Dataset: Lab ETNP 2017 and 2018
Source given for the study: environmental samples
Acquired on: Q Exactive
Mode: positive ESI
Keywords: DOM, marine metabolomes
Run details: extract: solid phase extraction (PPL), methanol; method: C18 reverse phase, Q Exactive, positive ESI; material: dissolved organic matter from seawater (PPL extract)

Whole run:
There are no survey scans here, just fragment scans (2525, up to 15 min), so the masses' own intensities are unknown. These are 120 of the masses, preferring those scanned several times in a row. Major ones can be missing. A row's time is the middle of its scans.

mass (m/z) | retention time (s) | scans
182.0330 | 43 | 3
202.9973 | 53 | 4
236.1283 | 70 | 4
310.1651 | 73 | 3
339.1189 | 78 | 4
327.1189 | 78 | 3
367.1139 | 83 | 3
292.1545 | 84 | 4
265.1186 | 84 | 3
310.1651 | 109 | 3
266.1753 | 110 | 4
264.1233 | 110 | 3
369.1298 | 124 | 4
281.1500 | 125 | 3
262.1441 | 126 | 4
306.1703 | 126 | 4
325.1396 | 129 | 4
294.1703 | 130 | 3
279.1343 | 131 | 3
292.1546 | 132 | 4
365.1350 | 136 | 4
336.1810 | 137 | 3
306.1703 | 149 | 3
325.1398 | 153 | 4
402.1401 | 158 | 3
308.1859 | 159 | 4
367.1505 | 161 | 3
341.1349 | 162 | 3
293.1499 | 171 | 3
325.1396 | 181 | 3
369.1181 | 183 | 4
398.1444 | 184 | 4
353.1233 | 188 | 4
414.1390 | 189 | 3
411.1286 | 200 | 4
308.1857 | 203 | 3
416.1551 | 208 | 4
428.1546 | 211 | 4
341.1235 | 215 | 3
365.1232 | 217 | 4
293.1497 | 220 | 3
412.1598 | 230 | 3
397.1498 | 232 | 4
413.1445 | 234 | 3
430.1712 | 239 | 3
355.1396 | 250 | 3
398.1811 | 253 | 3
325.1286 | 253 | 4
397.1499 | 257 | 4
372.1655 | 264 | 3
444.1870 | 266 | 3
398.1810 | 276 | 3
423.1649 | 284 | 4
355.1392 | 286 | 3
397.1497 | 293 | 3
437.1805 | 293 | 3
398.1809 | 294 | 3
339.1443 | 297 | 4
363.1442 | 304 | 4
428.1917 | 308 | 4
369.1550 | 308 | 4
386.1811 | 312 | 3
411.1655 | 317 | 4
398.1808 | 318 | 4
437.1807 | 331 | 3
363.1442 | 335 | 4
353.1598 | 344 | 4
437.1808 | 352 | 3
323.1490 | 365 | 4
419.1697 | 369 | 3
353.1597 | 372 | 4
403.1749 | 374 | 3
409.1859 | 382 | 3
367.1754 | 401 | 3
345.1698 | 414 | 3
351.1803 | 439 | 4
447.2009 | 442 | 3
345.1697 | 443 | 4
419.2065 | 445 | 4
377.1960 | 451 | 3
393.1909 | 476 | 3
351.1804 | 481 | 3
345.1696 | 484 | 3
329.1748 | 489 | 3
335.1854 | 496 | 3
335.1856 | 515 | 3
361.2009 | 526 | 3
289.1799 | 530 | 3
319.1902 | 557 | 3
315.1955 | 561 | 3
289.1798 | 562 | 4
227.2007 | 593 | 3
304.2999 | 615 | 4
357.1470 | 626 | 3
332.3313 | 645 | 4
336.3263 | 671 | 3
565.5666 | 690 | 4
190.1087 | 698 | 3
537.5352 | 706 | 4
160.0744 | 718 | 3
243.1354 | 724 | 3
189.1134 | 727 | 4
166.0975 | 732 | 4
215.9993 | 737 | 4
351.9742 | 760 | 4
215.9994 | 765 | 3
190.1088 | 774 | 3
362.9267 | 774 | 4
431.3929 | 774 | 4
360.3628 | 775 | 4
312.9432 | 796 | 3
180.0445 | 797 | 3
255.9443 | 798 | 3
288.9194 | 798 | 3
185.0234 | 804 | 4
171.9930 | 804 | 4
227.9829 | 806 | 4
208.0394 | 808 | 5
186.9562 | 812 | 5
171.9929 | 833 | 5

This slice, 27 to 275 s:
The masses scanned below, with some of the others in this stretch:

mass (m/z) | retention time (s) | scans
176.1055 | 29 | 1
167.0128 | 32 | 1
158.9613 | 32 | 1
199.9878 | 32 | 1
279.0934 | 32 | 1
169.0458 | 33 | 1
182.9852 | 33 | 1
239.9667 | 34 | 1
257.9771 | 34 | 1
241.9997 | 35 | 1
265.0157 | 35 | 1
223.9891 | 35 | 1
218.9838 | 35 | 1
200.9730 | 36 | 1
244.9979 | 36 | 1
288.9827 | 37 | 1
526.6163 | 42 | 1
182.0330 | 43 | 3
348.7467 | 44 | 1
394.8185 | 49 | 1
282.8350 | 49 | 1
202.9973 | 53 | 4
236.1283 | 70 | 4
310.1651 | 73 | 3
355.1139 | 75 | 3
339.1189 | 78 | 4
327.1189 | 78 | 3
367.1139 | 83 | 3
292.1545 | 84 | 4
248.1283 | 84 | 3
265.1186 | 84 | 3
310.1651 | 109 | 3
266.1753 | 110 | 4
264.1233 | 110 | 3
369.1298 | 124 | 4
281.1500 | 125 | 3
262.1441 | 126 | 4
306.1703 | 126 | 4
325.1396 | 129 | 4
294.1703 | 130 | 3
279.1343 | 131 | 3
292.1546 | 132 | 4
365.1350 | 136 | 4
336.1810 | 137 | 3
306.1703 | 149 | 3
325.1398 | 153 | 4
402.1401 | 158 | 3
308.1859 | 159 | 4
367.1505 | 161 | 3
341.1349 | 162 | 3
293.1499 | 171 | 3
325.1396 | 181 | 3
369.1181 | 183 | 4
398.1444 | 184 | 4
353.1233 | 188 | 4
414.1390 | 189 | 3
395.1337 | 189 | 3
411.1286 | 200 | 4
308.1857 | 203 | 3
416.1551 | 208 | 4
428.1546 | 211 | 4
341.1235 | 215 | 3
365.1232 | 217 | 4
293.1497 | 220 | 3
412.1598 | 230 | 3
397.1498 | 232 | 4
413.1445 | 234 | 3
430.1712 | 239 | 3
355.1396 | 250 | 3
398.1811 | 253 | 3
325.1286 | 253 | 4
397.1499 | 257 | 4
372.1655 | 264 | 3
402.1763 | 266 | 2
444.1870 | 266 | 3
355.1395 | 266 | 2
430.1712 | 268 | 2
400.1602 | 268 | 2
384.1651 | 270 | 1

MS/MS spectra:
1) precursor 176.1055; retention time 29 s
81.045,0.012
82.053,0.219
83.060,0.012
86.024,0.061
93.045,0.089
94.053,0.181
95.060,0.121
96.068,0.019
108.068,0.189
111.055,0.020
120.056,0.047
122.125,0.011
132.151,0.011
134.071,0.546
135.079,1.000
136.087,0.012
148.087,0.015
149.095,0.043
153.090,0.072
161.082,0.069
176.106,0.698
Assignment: Small ions: 161.082 C8H9N4+, 134.071 C7H8N3+.

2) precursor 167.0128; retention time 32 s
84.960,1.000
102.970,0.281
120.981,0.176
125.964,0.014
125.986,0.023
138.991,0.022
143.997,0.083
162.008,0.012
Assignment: Likely inorganic or metal-containing ion.

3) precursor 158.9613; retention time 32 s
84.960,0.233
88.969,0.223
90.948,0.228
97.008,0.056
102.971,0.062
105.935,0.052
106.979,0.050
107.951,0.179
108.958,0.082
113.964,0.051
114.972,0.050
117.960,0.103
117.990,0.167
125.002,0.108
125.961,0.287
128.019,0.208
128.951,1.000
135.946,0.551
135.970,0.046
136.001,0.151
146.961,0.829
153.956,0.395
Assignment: Likely salt cluster ion.

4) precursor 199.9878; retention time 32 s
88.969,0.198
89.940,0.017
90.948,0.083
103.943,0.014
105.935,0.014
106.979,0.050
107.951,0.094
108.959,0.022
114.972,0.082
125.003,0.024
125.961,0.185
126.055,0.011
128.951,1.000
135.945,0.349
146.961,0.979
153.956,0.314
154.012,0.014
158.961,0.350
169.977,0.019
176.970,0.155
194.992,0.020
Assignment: Likely inorganic or metal-containing ion.

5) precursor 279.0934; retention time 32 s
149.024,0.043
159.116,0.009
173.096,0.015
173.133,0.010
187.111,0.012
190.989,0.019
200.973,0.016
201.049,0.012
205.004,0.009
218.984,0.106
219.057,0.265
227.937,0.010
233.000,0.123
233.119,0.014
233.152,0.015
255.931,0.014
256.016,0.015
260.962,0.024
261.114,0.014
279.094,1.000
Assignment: Probably not a sample metabolite as such: calcium adduct ion, CaC10H23O4S+.

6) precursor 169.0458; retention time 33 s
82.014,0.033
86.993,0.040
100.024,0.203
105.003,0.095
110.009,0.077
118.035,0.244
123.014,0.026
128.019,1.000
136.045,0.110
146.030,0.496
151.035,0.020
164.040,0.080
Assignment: Probably not a sample metabolite as such: magnesium adduct ion, MgC5H9N2O3+.

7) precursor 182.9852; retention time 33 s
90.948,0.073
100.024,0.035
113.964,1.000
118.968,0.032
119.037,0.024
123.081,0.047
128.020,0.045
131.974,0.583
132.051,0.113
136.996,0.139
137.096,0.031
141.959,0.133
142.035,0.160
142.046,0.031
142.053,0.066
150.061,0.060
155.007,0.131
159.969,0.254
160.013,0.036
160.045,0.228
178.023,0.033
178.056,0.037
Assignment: Likely inorganic or metal-containing ion. A better scan would help confirm this.

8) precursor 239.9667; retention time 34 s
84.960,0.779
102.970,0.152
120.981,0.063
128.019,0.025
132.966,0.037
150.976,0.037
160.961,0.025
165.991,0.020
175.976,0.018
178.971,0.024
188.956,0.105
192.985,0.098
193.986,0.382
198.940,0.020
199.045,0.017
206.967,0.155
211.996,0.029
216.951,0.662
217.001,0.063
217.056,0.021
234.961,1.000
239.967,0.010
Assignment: Likely inorganic or metal-containing ion.

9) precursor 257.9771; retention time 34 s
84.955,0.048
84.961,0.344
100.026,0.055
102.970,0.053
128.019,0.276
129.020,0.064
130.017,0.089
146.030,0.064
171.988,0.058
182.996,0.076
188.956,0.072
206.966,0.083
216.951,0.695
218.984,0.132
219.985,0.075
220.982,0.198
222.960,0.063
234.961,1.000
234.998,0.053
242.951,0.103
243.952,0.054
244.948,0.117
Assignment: Likely inorganic or metal-containing ion.

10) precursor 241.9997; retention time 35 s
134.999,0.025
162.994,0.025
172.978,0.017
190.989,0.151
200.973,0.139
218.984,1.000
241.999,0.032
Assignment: Likely inorganic or metal-containing ion.

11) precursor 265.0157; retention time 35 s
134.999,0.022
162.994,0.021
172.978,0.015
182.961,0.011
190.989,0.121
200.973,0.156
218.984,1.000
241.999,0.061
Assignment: Likely metal adduct ion.

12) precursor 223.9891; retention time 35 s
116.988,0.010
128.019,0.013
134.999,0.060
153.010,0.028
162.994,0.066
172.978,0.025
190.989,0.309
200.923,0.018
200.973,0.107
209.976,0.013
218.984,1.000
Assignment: Likely metal adduct ion.

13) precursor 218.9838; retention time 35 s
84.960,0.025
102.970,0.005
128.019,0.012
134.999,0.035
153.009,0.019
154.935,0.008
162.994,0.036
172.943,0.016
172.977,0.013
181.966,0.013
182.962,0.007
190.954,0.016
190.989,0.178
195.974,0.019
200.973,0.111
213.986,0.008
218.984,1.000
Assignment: Likely inorganic or metal-containing ion.

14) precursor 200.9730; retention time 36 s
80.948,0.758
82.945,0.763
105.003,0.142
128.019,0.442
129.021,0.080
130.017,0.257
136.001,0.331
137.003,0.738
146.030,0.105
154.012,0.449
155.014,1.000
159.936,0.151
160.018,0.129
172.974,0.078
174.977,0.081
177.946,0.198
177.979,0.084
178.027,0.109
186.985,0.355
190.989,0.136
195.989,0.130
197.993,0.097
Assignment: Likely inorganic or metal-containing ion. A better scan would help confirm this.

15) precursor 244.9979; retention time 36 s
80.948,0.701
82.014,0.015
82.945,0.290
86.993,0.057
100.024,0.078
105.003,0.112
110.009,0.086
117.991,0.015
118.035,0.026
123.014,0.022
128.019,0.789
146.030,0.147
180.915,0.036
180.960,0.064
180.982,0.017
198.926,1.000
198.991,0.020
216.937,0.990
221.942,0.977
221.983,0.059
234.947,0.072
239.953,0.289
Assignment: Likely inorganic or metal-containing ion.

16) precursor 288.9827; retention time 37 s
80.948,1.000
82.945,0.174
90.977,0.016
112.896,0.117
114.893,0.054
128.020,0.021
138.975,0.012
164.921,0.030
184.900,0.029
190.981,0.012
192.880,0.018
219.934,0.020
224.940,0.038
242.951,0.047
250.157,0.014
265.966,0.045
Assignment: Likely inorganic or metal-containing ion.

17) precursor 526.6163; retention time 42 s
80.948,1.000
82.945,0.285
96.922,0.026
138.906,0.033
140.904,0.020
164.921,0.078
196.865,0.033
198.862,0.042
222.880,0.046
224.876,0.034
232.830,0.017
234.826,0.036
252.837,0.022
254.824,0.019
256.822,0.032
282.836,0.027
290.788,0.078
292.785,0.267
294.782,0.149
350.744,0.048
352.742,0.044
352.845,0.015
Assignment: Likely inorganic or metal-containing ion.

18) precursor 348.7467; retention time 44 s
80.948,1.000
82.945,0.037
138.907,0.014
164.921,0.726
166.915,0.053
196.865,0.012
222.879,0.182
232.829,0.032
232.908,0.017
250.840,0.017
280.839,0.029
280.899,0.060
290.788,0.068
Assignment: Likely inorganic or metal-containing ion.

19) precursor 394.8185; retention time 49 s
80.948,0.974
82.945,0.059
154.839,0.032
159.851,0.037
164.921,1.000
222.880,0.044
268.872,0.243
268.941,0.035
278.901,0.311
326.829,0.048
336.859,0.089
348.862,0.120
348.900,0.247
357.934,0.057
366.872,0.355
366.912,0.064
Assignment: Likely inorganic or metal-containing ion.

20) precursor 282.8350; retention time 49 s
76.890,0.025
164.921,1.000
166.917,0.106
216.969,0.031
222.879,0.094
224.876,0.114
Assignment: Likely inorganic or metal-containing ion.

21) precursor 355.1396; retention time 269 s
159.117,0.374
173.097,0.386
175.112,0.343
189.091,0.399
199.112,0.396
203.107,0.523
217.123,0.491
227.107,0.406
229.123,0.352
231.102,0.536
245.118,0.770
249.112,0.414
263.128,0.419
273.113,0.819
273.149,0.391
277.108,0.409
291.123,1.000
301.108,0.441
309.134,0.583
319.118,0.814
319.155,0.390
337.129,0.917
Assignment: C17H23O8+; most likely C17H22O8 as [M+H]+. No structure assigned.
Peaks:
337.129 = C17H21O7+ loss of H2O
319.118 = C17H19O6+ loss of 2 H2O
309.134 = C16H21O6+ loss of CH2O2
301.108 = C17H17O5+ loss of 3 H2O
291.123 = C16H19O5+ loss of CH2O2 + H2O
277.108 = C15H17O5+ loss of C2H6O3
273.113 = C16H17O4+
263.128 = C15H19O4+ loss of C2H4O4
249.112 = C14H17O4+ loss of C3H6O4
245.118 = C15H17O3+ loss of C2H6O5
231.102 = C14H15O3+ loss of C3H8O5
229.123 = C15H17O2+ loss of C2H6O6
227.107 = C15H15O2+
217.123 = C14H17O2+ loss of C3H6O6
203.107 = C13H15O2+ loss of C4H8O6
199.112 = C14H15O+ loss of C3H8O7
189.091 = C12H13O2+ loss of C5H10O6
175.112 = C12H15O+ loss of C5H8O7
173.097 = C12H13O+ loss of C5H10O7
159.117 = C12H15+ loss of C5H8O8

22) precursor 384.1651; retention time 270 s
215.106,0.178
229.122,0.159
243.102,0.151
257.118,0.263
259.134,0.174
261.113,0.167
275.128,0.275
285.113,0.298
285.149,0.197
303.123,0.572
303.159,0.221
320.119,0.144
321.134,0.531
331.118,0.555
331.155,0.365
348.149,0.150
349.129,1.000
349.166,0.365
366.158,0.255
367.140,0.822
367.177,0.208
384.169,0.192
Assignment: Composition C18H26NO8+; not identified further.
Peaks:
384.169 = precursor
367.140 = C18H23O8+ loss of NH3
349.129 = C18H21O7+ loss of H2O + NH3
331.118 = C18H19O6+ loss of 2 H2O + NH3
321.134 = C17H21O6+ loss of CH5NO2
303.123 = C17H19O5+
285.113 = C17H17O4+
275.128 = C16H19O4+ loss of C2H7NO4
261.113 = C15H17O4+ loss of C3H9NO4
259.134 = C16H19O3+ loss of C2H7NO5
257.118 = C16H17O3+
243.102 = C15H15O3+
229.122 = C15H17O2+ loss of C3H9NO6
215.106 = C14H15O2+ loss of C4H11NO6

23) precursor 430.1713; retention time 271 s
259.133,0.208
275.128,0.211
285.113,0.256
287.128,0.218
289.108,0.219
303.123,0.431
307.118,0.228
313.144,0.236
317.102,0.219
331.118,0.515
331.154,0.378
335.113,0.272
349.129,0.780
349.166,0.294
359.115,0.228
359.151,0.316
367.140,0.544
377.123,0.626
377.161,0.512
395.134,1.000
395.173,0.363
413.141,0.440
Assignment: C19H28NO10+; most likely C19H24O10 as [M+NH4]+. No structure assigned.
Peaks:
395.134 = C19H23O9+ loss of H2O + NH3
377.123 = C19H21O8+ loss of 2 H2O + NH3
367.140 = C18H23O8+ loss of CH5NO2
349.129 = C18H21O7+
335.113 = C17H19O7+
331.118 = C18H19O6+
317.102 = C17H17O6+
307.118 = C16H19O6+ loss of C3H9NO4
303.123 = C17H19O5+
289.108 = C16H17O5+
287.128 = C17H19O4+
285.113 = C17H17O4+
275.128 = C16H19O4+ loss of C3H9NO6
259.133 = C16H19O3+ loss of C3H9NO7

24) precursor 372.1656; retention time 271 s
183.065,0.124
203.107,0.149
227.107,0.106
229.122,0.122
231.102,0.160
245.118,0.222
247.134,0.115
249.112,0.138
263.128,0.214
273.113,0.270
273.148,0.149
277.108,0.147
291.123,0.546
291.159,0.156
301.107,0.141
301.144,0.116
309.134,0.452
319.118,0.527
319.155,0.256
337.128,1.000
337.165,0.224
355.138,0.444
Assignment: Elutes with scan 21, and the two masses fit one molecule, C17H22O8, as [M+H]+ there and [M+NH4]+ here. So this ion is probably C17H26NO8+.
Peaks:
355.138 = C17H23O8+ loss of NH3
337.128 = C17H21O7+ loss of H2O + NH3
319.118 = C17H19O6+ loss of 2 H2O + NH3
309.134 = C16H21O6+ loss of CH5NO2
301.107 = C17H17O5+
291.123 = C16H19O5+
277.108 = C15H17O5+
273.113 = C16H17O4+
263.128 = C15H19O4+ loss of C2H7NO4
249.112 = C14H17O4+ loss of C3H9NO4
247.134 = C15H19O3+ loss of C2H7NO5
245.118 = C15H17O3+
231.102 = C14H15O3+
229.122 = C15H17O2+
227.107 = C15H15O2+
203.107 = C13H15O2+ loss of C4H11NO6
183.065 = C9H11O4+ loss of C8H15NO4

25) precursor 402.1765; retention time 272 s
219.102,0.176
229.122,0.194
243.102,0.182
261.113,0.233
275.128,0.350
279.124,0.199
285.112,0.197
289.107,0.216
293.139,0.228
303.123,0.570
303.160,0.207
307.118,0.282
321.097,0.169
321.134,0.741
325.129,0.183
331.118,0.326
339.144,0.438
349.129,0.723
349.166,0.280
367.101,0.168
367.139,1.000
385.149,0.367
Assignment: C18H28NO9+; most likely C18H24O9 as [M+NH4]+. No structure assigned.
Peaks:
385.149 = C18H25O9+ loss of NH3
367.139 = C18H23O8+ loss of H2O + NH3
349.129 = C18H21O7+ loss of 2 H2O + NH3
339.144 = C17H23O7+ loss of CH5NO2
331.118 = C18H19O6+
325.129 = C16H21O7+ loss of C2H7NO2
321.134 = C17H21O6+
321.097 = C16H17O7+
307.118 = C16H19O6+
303.123 = C17H19O5+
293.139 = C16H21O5+ loss of C2H7NO4
289.107 = C16H17O5+
285.112 = C17H17O4+
279.124 = C15H19O5+ loss of C3H9NO4
275.128 = C16H19O4+
261.113 = C15H17O4+
243.102 = C15H15O3+
229.122 = C15H17O2+
219.102 = C13H15O3+ loss of C5H13NO6

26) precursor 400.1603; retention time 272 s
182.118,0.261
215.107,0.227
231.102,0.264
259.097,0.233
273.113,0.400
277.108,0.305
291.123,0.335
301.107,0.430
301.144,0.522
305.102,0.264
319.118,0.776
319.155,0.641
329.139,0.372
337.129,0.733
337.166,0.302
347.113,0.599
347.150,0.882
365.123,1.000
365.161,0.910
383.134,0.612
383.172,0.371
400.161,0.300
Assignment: Composition C18H26NO9+; not identified further.
Peaks:
400.161 = precursor
383.134 = C18H23O9+ loss of NH3
365.123 = C18H21O8+ loss of H2O + NH3
347.113 = C18H19O7+ loss of 2 H2O + NH3
337.129 = C17H21O7+ loss of CH5NO2
319.118 = C17H19O6+
305.102 = C16H17O6+
301.107 = C17H17O5+
291.123 = C16H19O5+ loss of C2H7NO4
277.108 = C15H17O5+ loss of C3H9NO4
273.113 = C16H17O4+
259.097 = C15H15O4+
231.102 = C14H15O3+ loss of C4H11NO6
215.107 = C14H15O2+ loss of C4H11NO7
182.118 = C10H16NO2+

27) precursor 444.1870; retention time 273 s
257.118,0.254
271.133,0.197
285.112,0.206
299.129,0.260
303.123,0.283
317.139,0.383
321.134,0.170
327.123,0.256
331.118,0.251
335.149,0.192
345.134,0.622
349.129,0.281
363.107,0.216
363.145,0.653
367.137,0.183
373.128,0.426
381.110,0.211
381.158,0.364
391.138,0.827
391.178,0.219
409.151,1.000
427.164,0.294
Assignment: C20H30NO10+; most likely C20H26O10 as [M+NH4]+. No structure assigned.
Peaks:
409.151 = C20H25O9+ loss of H2O + NH3
391.138 = C20H23O8+ loss of 2 H2O + NH3
373.128 = C20H21O7+
363.145 = C19H23O7+
363.107 = C18H19O8+
349.129 = C18H21O7+
345.134 = C19H21O6+
335.149 = C18H23O6+ loss of C2H7NO4
331.118 = C18H19O6+
327.123 = C19H19O5+
321.134 = C17H21O6+ loss of C3H9NO4
317.139 = C18H21O5+
303.123 = C17H19O5+
299.129 = C18H19O4+
285.112 = C17H17O4+
271.133 = C17H19O3+

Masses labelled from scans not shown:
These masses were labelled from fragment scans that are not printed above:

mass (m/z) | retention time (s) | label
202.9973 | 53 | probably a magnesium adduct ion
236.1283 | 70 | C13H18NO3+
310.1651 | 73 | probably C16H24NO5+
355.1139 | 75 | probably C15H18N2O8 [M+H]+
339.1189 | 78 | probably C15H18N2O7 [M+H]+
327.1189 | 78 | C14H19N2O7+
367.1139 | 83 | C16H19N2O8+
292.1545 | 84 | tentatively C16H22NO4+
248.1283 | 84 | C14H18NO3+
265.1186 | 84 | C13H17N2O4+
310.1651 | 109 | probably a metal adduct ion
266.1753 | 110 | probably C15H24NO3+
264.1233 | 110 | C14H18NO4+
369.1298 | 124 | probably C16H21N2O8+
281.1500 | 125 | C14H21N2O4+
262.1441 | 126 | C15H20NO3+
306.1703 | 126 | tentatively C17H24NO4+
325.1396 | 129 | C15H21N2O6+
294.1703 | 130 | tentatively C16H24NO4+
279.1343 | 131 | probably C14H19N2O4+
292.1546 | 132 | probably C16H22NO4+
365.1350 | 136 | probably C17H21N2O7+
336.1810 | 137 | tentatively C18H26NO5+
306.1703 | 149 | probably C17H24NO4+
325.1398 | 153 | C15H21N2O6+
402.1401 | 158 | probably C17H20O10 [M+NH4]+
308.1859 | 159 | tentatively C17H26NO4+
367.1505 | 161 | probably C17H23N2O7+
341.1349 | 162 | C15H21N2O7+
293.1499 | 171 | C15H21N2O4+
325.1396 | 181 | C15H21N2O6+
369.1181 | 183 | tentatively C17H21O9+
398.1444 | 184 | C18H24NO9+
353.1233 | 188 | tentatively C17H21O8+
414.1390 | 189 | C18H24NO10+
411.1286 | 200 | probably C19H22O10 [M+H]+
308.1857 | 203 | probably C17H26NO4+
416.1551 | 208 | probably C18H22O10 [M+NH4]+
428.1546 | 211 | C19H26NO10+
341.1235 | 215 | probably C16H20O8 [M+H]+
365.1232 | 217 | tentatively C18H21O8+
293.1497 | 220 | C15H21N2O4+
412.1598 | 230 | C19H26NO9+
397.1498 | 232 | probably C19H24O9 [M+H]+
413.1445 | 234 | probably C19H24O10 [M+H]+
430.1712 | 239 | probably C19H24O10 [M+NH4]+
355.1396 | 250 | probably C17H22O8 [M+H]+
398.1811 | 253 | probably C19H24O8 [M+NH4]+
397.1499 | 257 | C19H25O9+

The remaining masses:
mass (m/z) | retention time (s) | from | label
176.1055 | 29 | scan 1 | unknown
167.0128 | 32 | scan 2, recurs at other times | probably an inorganic or metal-containing ion (perhaps background, or a peak's tail)
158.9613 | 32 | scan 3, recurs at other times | probably a salt cluster ion (perhaps background, or a peak's tail)
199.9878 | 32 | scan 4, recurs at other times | probably an inorganic or metal-containing ion (perhaps background, or a peak's tail)
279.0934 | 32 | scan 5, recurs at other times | probably a calcium adduct ion (perhaps background, or a peak's tail)
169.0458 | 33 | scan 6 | probably a magnesium adduct ion
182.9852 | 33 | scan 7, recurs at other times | probably an inorganic or metal-containing ion (perhaps background, or a peak's tail)
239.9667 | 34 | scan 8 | probably an inorganic or metal-containing ion
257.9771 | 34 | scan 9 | probably an inorganic or metal-containing ion
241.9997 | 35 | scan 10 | probably an inorganic or metal-containing ion
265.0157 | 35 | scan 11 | probably a metal adduct ion
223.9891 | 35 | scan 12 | probably a metal adduct ion
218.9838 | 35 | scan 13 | probably an inorganic or metal-containing ion
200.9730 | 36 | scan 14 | probably an inorganic or metal-containing ion
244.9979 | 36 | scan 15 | probably an inorganic or metal-containing ion
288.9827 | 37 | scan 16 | probably an inorganic or metal-containing ion
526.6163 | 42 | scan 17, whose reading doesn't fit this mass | unknown
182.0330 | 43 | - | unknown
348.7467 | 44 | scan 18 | probably an inorganic or metal-containing ion
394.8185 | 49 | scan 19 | probably an inorganic or metal-containing ion
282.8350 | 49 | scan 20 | probably an inorganic or metal-containing ion
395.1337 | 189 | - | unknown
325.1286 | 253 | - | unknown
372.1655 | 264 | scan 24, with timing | probably [M+NH4]+ of the molecule that gives 355.1395 (C17H22O8)
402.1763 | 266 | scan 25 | probably C18H24O9 [M+NH4]+
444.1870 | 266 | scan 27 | probably C20H26O10 [M+NH4]+
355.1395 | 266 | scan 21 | probably C17H22O8 [M+H]+
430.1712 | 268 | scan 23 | probably C19H24O10 [M+NH4]+
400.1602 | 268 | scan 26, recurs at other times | C18H26NO9+ (perhaps background, or a peak's tail)
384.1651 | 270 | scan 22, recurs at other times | C18H26NO8+ (perhaps background, or a peak's tail)

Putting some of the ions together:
- At 266 s, 2 masses probably come from one molecule, C17H22O8: 355.1395 [M+H]+ and 372.1655 [M+NH4]+.